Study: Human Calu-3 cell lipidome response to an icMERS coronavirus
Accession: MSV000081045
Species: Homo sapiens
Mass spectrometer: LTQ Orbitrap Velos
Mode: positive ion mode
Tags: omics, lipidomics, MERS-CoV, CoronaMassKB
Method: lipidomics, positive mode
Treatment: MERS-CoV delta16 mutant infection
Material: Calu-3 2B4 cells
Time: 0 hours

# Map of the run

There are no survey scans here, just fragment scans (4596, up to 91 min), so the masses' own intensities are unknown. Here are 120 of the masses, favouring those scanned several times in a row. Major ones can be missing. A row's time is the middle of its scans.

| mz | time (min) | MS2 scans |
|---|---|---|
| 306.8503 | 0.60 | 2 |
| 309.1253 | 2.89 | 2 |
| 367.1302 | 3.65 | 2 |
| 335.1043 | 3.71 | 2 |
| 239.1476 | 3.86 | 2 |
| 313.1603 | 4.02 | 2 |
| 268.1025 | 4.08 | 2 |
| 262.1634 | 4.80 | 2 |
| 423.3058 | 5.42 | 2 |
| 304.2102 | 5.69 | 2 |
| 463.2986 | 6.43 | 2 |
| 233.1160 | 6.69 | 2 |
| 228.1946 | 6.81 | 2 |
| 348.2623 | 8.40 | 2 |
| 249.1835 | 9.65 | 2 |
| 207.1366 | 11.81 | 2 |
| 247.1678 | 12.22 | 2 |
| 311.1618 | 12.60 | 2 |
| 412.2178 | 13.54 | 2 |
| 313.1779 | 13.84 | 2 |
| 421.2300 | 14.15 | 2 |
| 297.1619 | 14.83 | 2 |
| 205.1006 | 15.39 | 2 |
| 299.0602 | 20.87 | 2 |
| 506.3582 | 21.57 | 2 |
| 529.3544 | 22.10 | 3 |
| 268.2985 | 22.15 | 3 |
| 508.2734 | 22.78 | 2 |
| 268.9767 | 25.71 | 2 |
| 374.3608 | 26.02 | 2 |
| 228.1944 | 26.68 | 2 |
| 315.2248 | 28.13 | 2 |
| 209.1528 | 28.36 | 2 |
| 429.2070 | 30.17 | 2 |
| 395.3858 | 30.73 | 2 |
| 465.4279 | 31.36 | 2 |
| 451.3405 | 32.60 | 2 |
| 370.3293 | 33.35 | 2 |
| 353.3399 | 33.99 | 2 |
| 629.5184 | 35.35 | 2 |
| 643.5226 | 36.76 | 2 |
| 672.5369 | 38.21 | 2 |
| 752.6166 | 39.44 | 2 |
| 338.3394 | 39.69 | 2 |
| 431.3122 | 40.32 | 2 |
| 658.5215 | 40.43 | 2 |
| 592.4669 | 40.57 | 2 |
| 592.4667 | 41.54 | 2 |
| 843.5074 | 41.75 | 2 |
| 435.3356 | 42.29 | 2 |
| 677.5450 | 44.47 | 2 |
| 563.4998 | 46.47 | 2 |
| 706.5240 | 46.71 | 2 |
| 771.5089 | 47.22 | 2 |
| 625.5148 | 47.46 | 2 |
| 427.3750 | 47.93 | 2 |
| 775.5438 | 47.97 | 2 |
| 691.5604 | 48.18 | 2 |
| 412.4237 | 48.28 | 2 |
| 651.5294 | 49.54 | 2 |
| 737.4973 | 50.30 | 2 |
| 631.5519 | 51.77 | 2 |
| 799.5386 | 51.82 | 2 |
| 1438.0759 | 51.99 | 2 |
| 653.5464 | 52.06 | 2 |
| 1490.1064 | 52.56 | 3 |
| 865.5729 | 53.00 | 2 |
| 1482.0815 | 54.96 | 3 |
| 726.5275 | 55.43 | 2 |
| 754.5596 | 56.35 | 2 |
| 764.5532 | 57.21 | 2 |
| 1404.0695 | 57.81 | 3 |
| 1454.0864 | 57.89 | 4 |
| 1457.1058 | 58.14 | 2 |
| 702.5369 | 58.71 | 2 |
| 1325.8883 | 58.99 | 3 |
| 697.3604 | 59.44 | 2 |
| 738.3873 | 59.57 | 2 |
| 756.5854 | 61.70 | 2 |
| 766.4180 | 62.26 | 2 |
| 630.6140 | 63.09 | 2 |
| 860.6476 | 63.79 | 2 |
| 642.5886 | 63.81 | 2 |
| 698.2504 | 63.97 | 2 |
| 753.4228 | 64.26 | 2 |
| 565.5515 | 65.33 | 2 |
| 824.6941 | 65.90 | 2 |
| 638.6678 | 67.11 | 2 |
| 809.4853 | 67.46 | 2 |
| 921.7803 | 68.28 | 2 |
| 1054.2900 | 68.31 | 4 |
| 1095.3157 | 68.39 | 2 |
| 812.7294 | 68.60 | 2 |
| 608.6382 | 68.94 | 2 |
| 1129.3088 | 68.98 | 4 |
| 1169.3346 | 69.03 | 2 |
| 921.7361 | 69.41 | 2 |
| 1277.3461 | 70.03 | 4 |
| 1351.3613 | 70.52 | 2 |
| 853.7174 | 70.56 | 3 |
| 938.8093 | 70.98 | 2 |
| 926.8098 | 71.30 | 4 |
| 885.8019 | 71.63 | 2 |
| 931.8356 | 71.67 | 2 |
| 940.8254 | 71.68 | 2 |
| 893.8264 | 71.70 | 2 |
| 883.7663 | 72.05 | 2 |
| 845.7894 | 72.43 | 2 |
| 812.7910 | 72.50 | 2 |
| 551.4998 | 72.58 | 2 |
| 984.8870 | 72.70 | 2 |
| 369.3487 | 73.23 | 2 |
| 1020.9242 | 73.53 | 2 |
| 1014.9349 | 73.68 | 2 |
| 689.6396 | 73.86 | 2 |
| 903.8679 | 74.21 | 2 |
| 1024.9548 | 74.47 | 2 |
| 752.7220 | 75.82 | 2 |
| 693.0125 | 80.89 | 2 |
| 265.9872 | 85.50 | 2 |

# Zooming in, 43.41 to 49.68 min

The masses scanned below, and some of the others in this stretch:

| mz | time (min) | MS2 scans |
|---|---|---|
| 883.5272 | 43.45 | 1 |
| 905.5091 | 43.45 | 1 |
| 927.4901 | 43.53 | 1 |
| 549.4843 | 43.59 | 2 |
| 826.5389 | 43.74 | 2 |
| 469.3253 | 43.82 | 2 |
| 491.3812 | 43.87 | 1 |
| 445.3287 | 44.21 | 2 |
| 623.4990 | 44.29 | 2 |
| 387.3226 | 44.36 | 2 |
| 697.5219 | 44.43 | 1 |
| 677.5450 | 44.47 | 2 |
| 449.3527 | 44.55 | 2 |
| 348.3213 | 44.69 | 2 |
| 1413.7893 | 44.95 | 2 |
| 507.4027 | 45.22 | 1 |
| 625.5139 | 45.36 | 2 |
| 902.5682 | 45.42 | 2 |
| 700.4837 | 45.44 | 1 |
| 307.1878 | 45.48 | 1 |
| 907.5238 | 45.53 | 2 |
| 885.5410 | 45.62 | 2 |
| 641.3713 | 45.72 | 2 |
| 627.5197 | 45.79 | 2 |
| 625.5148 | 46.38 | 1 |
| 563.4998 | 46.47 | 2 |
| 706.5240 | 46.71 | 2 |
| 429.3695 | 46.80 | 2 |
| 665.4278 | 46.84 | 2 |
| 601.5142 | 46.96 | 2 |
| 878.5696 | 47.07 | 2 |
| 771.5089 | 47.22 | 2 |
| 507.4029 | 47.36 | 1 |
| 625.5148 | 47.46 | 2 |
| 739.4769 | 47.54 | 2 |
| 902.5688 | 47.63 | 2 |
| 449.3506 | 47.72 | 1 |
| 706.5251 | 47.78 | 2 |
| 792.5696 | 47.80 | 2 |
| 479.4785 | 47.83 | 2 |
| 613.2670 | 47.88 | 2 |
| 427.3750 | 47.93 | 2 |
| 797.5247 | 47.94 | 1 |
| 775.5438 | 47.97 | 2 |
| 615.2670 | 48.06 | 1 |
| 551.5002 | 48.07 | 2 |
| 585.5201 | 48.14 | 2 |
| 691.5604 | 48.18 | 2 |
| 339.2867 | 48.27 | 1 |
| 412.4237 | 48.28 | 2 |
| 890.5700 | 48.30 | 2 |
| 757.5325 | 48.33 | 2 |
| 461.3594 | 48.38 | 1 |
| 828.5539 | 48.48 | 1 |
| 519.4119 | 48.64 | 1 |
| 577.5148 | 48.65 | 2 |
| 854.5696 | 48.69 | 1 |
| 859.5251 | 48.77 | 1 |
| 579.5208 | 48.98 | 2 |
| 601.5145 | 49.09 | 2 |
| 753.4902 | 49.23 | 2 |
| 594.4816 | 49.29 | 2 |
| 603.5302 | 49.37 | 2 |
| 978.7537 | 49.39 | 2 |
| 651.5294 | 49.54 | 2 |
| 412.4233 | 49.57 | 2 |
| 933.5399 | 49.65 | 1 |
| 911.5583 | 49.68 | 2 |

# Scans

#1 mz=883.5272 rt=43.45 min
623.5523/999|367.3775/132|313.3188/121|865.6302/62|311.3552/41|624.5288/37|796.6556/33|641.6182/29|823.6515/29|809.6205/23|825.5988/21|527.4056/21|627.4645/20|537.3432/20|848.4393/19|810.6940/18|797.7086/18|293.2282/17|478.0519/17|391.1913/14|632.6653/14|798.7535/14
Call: Probably PI 38:6, C47H79O13P, as [M+H]+. This scan alone may not settle the call.

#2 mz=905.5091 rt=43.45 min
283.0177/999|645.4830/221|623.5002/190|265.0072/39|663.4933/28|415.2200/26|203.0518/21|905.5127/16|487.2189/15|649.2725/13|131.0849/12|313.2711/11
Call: Appears at about the same time as scan 1, and the two masses fit one molecule, C47H79O13P, as [M+H]+ there and [M+Na]+ here. [M+Na]+ of PI 38:6, C47H79O13P.
Peaks:
283.0177 C6H13NaO9P+
905.5127 precursor

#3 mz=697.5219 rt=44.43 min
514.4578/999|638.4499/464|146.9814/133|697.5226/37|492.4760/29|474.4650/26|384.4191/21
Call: [M+Na]+ of SM 32:1;O2, C37H75N2O6P.
Peaks:
146.9814 C2H5NaO4P+
514.4578 C32H61NNaO2+
638.4499 C34H66NNaO6P+ loss of C3H9N
697.5226 precursor

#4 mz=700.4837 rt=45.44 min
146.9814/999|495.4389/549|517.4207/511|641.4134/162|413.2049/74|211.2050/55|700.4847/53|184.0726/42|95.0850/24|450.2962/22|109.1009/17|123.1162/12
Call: C36H72NO8P, seen as [M+Na]+: PC 28:0. Sum composition; the individual chains are not resolved. Class: phosphatidylcholine.
Peaks:
95.0850 C7H11+
109.1009 C8H13+
123.1162 C9H15+
146.9814 C2H5NaO4P+
211.2050 C14H27O+
413.2049 C19H35NaO6P+
450.2962 C22H45NO6P+
517.4207 C31H58NaO4+
700.4847 precursor

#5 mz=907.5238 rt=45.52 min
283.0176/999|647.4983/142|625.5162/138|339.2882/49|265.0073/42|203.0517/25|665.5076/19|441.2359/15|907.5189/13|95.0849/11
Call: Likely formula C47H81O13P ([M+Na]+, ion C47H81NaO13P+).
Peaks:
265.0073 C6H11NaO8P+
283.0176 C6H13NaO9P+
339.2882 C21H39O3+
907.5189 precursor

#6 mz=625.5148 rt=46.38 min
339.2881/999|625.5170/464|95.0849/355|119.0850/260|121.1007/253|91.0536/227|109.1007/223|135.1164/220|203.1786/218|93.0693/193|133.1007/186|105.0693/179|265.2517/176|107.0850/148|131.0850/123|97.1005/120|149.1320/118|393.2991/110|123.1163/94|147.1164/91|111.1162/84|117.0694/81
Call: Likely formula C41H70O5 ([M+H-H2O]+, ion C41H69O4+). Likely class: Glycerolipids.
Peaks:
91.0536 C7H7+
93.0693 C7H9+
95.0849 C7H11+
97.1005 C7H13+
105.0693 C8H9+
107.0850 C8H11+
109.1007 C8H13+
111.1162 C8H15+
117.0694 C9H9+
119.0850 C9H11+
121.1007 C9H13+
123.1163 C9H15+
131.0850 C10H11+
133.1007 C10H13+
135.1164 C10H15+
147.1164 C11H15+
149.1320 C11H17+
203.1786 C15H23+
265.2517 C18H33O+
339.2881 C21H39O3+
393.2991 C24H41O4+
625.5170 precursor

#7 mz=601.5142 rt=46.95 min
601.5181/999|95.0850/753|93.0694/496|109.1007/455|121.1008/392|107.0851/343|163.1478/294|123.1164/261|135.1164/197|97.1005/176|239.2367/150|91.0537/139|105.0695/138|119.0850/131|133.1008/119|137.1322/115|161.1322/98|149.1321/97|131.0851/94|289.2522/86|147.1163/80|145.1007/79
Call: Likely formula C39H70O5 ([M+H-H2O]+, ion C39H69O4+). Likely class: Glycerolipids.
Peaks:
91.0537 C7H7+
93.0694 C7H9+
95.0850 C7H11+
97.1005 C7H13+
105.0695 C8H9+
107.0851 C8H11+
109.1007 C8H13+
119.0850 C9H11+
121.1008 C9H13+
123.1164 C9H15+
131.0851 C10H11+
133.1008 C10H13+
135.1164 C10H15+
137.1322 C10H17+
145.1007 C11H13+
147.1163 C11H15+
149.1321 C11H17+
161.1322 C12H17+
163.1478 C12H19+
239.2367 C16H31O+
289.2522 C20H33O+
601.5181 precursor

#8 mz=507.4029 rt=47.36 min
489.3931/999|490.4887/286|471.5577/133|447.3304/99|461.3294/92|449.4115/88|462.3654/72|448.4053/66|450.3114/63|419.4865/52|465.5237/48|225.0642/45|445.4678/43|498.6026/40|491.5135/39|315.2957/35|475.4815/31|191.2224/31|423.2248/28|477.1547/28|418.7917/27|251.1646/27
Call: Neutral losses: H2O to 489.3931. Candidate ion formulas, none certain: C31H55O5+ 0.26. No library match.

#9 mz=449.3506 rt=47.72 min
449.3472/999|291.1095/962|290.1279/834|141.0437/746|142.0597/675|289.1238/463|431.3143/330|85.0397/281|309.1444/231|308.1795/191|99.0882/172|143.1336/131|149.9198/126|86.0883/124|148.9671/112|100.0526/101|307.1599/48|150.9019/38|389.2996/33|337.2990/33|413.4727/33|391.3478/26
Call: Fragments with one fitting formula: 141.0437 C9H5N2+, 85.0397 C3H5N2O+. No formula scored well. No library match.

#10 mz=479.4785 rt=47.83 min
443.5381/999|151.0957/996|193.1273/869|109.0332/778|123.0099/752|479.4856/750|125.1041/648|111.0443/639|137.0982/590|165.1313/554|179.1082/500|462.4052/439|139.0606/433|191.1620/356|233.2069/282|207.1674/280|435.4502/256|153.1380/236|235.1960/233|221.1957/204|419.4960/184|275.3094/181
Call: Fragments with one fitting formula: 153.1380 C9H17N2+, 111.0443 C6H7O2+. No formula scored well. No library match.

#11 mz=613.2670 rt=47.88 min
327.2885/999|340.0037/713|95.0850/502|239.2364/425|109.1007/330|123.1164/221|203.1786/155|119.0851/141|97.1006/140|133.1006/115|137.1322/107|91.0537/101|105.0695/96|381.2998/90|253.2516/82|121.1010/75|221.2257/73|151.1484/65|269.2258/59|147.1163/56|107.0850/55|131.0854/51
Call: Fragments with one fitting formula: 151.1484 C11H19+, 147.1163 C11H15+, 137.1322 C10H17+, 133.1006 C10H13+, 131.0854 C10H11+, 123.1164 C9H15+, 121.1010 C9H13+, 119.0851 C9H11+, 109.1007 C8H13+, 107.0850 C8H11+, 105.0695 C8H9+, 97.1006 C7H13+, 95.0850 C7H11+, 91.0537 C7H7+. No formula scored well. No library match.

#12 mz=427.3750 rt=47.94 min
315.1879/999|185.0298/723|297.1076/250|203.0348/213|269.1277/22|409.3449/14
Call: The ion is C26H51O4+. This scan alone may not settle the call. Much of the strong signal is not assigned to this ion.

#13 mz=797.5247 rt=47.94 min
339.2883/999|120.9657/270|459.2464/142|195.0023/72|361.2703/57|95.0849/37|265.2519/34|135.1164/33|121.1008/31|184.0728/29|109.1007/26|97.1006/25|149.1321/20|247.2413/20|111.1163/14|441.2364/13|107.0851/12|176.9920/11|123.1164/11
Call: Ion formula probably C42H79NaO10P+.
Peaks:
195.0023 C3H9NaO6P+
339.2883 C21H39O3+
361.2703 C21H38NaO3+
459.2464 C21H41NaO7P+

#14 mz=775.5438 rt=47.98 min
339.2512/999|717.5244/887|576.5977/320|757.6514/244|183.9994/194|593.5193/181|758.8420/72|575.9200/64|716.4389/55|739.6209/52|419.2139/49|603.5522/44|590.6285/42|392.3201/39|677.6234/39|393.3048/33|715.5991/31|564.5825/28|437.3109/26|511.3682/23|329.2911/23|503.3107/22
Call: Ion formula probably C42H80O10P+. This scan alone may not settle the call.

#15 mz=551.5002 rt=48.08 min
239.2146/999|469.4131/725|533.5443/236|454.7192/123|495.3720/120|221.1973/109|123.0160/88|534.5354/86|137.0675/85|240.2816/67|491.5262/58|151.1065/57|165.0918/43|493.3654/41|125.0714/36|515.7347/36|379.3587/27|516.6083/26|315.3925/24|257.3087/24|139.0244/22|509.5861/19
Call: The ion is C35H67O4+. This scan alone may not settle the call.

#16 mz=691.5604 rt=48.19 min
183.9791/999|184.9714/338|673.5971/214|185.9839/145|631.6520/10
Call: Reads as inorganic or metal-containing ion. This scan alone may not settle the call.

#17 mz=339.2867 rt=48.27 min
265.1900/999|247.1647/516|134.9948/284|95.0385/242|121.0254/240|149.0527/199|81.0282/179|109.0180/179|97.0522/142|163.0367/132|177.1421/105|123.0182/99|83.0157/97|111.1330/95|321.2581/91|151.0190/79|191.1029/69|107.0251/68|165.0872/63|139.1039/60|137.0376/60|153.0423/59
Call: Ion formula probably C21H39O3+. This scan alone may not settle the call. Much of the strong signal is not assigned to this ion.

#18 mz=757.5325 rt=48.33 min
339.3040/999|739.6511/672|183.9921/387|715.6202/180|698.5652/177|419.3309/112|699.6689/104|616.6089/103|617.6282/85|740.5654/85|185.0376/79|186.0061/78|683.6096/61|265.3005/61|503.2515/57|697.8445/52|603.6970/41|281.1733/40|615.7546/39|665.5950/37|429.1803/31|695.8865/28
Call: Ion formula probably C42H78O9P+. This scan alone may not settle the call.
Peaks:
183.9921 C7H5O4P+•
281.1733 C16H25O4+
339.3040 C25H39+

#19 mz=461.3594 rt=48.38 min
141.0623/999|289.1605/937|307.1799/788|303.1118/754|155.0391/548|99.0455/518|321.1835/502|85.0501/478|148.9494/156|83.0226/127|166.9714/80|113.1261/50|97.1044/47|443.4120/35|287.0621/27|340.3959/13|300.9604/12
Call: The ion is C29H49O4+. This scan alone may not settle the call. Much of the strong signal is not assigned to this ion.

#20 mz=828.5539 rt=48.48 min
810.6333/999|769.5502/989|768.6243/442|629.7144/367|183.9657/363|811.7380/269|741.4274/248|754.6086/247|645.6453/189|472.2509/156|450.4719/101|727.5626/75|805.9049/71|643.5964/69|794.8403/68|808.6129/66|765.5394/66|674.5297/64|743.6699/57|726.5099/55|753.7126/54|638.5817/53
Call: Ion formula probably C41H83NO13P+. Another ion of the same compound would help confirm this. Much of the strong signal is not assigned to this ion.

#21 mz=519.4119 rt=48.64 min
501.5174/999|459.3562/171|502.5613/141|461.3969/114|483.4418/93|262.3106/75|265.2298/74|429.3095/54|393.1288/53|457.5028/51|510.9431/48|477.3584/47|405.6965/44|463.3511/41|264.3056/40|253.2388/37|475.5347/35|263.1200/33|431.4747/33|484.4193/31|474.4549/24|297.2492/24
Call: Ion formula probably C31H55N2O4+. This scan alone may not settle the call.

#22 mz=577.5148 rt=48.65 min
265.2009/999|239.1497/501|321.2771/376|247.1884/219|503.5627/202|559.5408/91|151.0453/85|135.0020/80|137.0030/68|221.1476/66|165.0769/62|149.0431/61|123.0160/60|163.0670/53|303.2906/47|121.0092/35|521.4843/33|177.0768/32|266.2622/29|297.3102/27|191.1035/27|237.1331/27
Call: The ion is C37H69O4+. This scan alone may not settle the call.

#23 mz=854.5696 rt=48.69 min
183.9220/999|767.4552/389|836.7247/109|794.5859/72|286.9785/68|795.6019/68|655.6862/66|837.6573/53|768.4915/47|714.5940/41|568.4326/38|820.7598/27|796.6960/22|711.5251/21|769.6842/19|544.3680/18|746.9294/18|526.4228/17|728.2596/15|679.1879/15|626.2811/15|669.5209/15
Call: Ion formula probably C43H85NO13P+. This scan alone may not settle the call. Much of the strong signal is not assigned to this ion.

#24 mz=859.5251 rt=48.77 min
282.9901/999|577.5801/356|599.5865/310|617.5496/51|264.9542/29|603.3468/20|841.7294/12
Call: Ion formula probably C43H81NaO13P+. This scan alone may not settle the call.

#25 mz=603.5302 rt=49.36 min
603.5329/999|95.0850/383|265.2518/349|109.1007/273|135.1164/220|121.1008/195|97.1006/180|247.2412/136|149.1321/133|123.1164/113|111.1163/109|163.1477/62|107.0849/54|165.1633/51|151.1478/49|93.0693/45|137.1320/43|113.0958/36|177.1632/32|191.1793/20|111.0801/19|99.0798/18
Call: Likely formula C39H72O5 ([M+H-H2O]+, ion C39H71O4+). Likely class: Glycerolipids.
Peaks:
93.0693 C7H9+
95.0850 C7H11+
97.1006 C7H13+
99.0798 C6H11O+
107.0849 C8H11+
109.1007 C8H13+
111.0801 C7H11O+
111.1163 C8H15+
113.0958 C7H13O+
121.1008 C9H13+
123.1164 C9H15+
135.1164 C10H15+
137.1320 C10H17+
149.1321 C11H17+
151.1478 C11H19+
163.1477 C12H19+
165.1633 C12H21+
177.1632 C13H21+
191.1793 C14H23+
247.2412 C18H31+
265.2518 C18H33O+
603.5329 precursor

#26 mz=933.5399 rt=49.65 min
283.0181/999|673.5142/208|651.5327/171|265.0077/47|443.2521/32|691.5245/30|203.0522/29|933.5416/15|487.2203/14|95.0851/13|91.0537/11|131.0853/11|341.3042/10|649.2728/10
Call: [M+Na]+ of PI 40:6, C49H83O13P.
Peaks:
265.0077 C6H11NaO8P+
283.0181 C6H13NaO9P+
933.5416 precursor

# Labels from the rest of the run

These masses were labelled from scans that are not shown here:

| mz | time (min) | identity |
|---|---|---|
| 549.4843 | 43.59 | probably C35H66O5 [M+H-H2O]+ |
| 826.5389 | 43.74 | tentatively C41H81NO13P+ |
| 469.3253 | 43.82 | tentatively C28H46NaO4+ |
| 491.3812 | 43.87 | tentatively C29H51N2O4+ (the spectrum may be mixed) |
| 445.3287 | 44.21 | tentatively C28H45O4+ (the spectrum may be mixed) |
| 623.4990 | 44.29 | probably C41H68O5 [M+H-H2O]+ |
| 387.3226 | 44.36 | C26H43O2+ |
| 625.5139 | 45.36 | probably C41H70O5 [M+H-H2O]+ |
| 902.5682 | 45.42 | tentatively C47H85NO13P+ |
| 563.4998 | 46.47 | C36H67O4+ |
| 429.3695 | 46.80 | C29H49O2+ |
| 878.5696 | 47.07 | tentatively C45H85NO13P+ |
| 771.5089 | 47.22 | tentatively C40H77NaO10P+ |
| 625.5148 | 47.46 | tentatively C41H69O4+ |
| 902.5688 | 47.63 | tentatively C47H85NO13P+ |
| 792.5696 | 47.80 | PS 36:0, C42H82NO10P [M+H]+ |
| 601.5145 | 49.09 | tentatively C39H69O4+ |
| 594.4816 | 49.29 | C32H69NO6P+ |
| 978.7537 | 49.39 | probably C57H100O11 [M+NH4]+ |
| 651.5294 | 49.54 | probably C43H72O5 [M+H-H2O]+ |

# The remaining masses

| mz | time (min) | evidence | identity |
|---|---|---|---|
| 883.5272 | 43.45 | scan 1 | likely PI 38:6, C47H79O13P [M+H]+ |
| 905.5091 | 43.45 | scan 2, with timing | probably [M+Na]+ of the molecule that gives 883.5272 (likely PI 38:6) |
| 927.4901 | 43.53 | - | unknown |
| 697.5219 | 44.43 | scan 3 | SM 32:1;O2, C37H75N2O6P [M+Na]+ |
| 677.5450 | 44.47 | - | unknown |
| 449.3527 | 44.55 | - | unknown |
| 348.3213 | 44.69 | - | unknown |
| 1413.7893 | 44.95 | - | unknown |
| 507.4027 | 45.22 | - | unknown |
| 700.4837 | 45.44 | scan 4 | putatively PC 28:0, C36H72NO8P [M+Na]+ |
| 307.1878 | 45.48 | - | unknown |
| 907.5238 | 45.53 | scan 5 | probably C47H81O13P [M+Na]+ |
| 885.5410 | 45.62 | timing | probably [M+H]+ of the molecule that gives 907.5238 (C47H81O13P) |
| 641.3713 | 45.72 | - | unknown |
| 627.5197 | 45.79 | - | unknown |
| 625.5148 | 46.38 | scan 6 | probably C41H70O5 [M+H-H2O]+ |
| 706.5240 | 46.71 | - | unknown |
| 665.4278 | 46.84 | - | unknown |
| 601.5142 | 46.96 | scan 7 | probably C39H70O5 [M+H-H2O]+ |
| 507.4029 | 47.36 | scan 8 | unknown |
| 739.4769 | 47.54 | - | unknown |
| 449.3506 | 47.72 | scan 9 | unknown |
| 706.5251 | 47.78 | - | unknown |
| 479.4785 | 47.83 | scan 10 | unknown |
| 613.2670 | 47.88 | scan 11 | unknown |
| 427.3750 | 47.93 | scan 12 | probably C26H51O4+ (the spectrum may be mixed) |
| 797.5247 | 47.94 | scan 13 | tentatively C42H79NaO10P+ |
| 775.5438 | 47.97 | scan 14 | tentatively C42H80O10P+ |
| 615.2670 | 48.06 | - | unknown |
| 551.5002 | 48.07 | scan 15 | probably C35H67O4+ |
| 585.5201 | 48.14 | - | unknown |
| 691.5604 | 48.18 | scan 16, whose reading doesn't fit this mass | unknown |
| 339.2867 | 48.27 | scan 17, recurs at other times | tentatively C21H39O3+ (the spectrum may be mixed) (perhaps background, or a peak's tail) |
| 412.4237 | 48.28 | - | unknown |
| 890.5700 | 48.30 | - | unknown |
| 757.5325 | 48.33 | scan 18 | tentatively C42H78O9P+ |
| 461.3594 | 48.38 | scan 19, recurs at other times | probably C29H49O4+ (the spectrum may be mixed) (perhaps background, or a peak's tail) |
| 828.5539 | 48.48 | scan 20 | tentatively C41H83NO13P+ (the spectrum may be mixed) |
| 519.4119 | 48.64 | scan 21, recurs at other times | tentatively C31H55N2O4+ (perhaps background, or a peak's tail) |
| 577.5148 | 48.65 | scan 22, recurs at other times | probably C37H69O4+ (perhaps background, or a peak's tail) |
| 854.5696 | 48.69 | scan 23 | tentatively C43H85NO13P+ (the spectrum may be mixed) |
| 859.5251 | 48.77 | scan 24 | tentatively C43H81NaO13P+ |
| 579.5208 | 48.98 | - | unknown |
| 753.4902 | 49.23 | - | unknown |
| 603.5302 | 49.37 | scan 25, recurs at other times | probably C39H72O5 [M+H-H2O]+ (perhaps background, or a peak's tail) |
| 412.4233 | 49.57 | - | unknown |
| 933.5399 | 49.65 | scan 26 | PI 40:6, C49H83O13P [M+Na]+ |
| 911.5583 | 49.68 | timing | probably [M+H]+ of the molecule that gives 933.5399 (PI 40:6) |

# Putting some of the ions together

- At 43.45 min, 2 masses probably come from one molecule, likely PI 38:6 (C47H79O13P): 883.5272 [M+H]+ and 905.5091 [M+Na]+.
- At 45.53 min, 2 masses probably come from one molecule, C47H81O13P: 907.5238 [M+Na]+ and 885.5410 [M+H]+.
- At 49.65 min, 2 masses probably come from one molecule, PI 40:6 (C49H83O13P): 933.5399 [M+Na]+ and 911.5583 [M+H]+.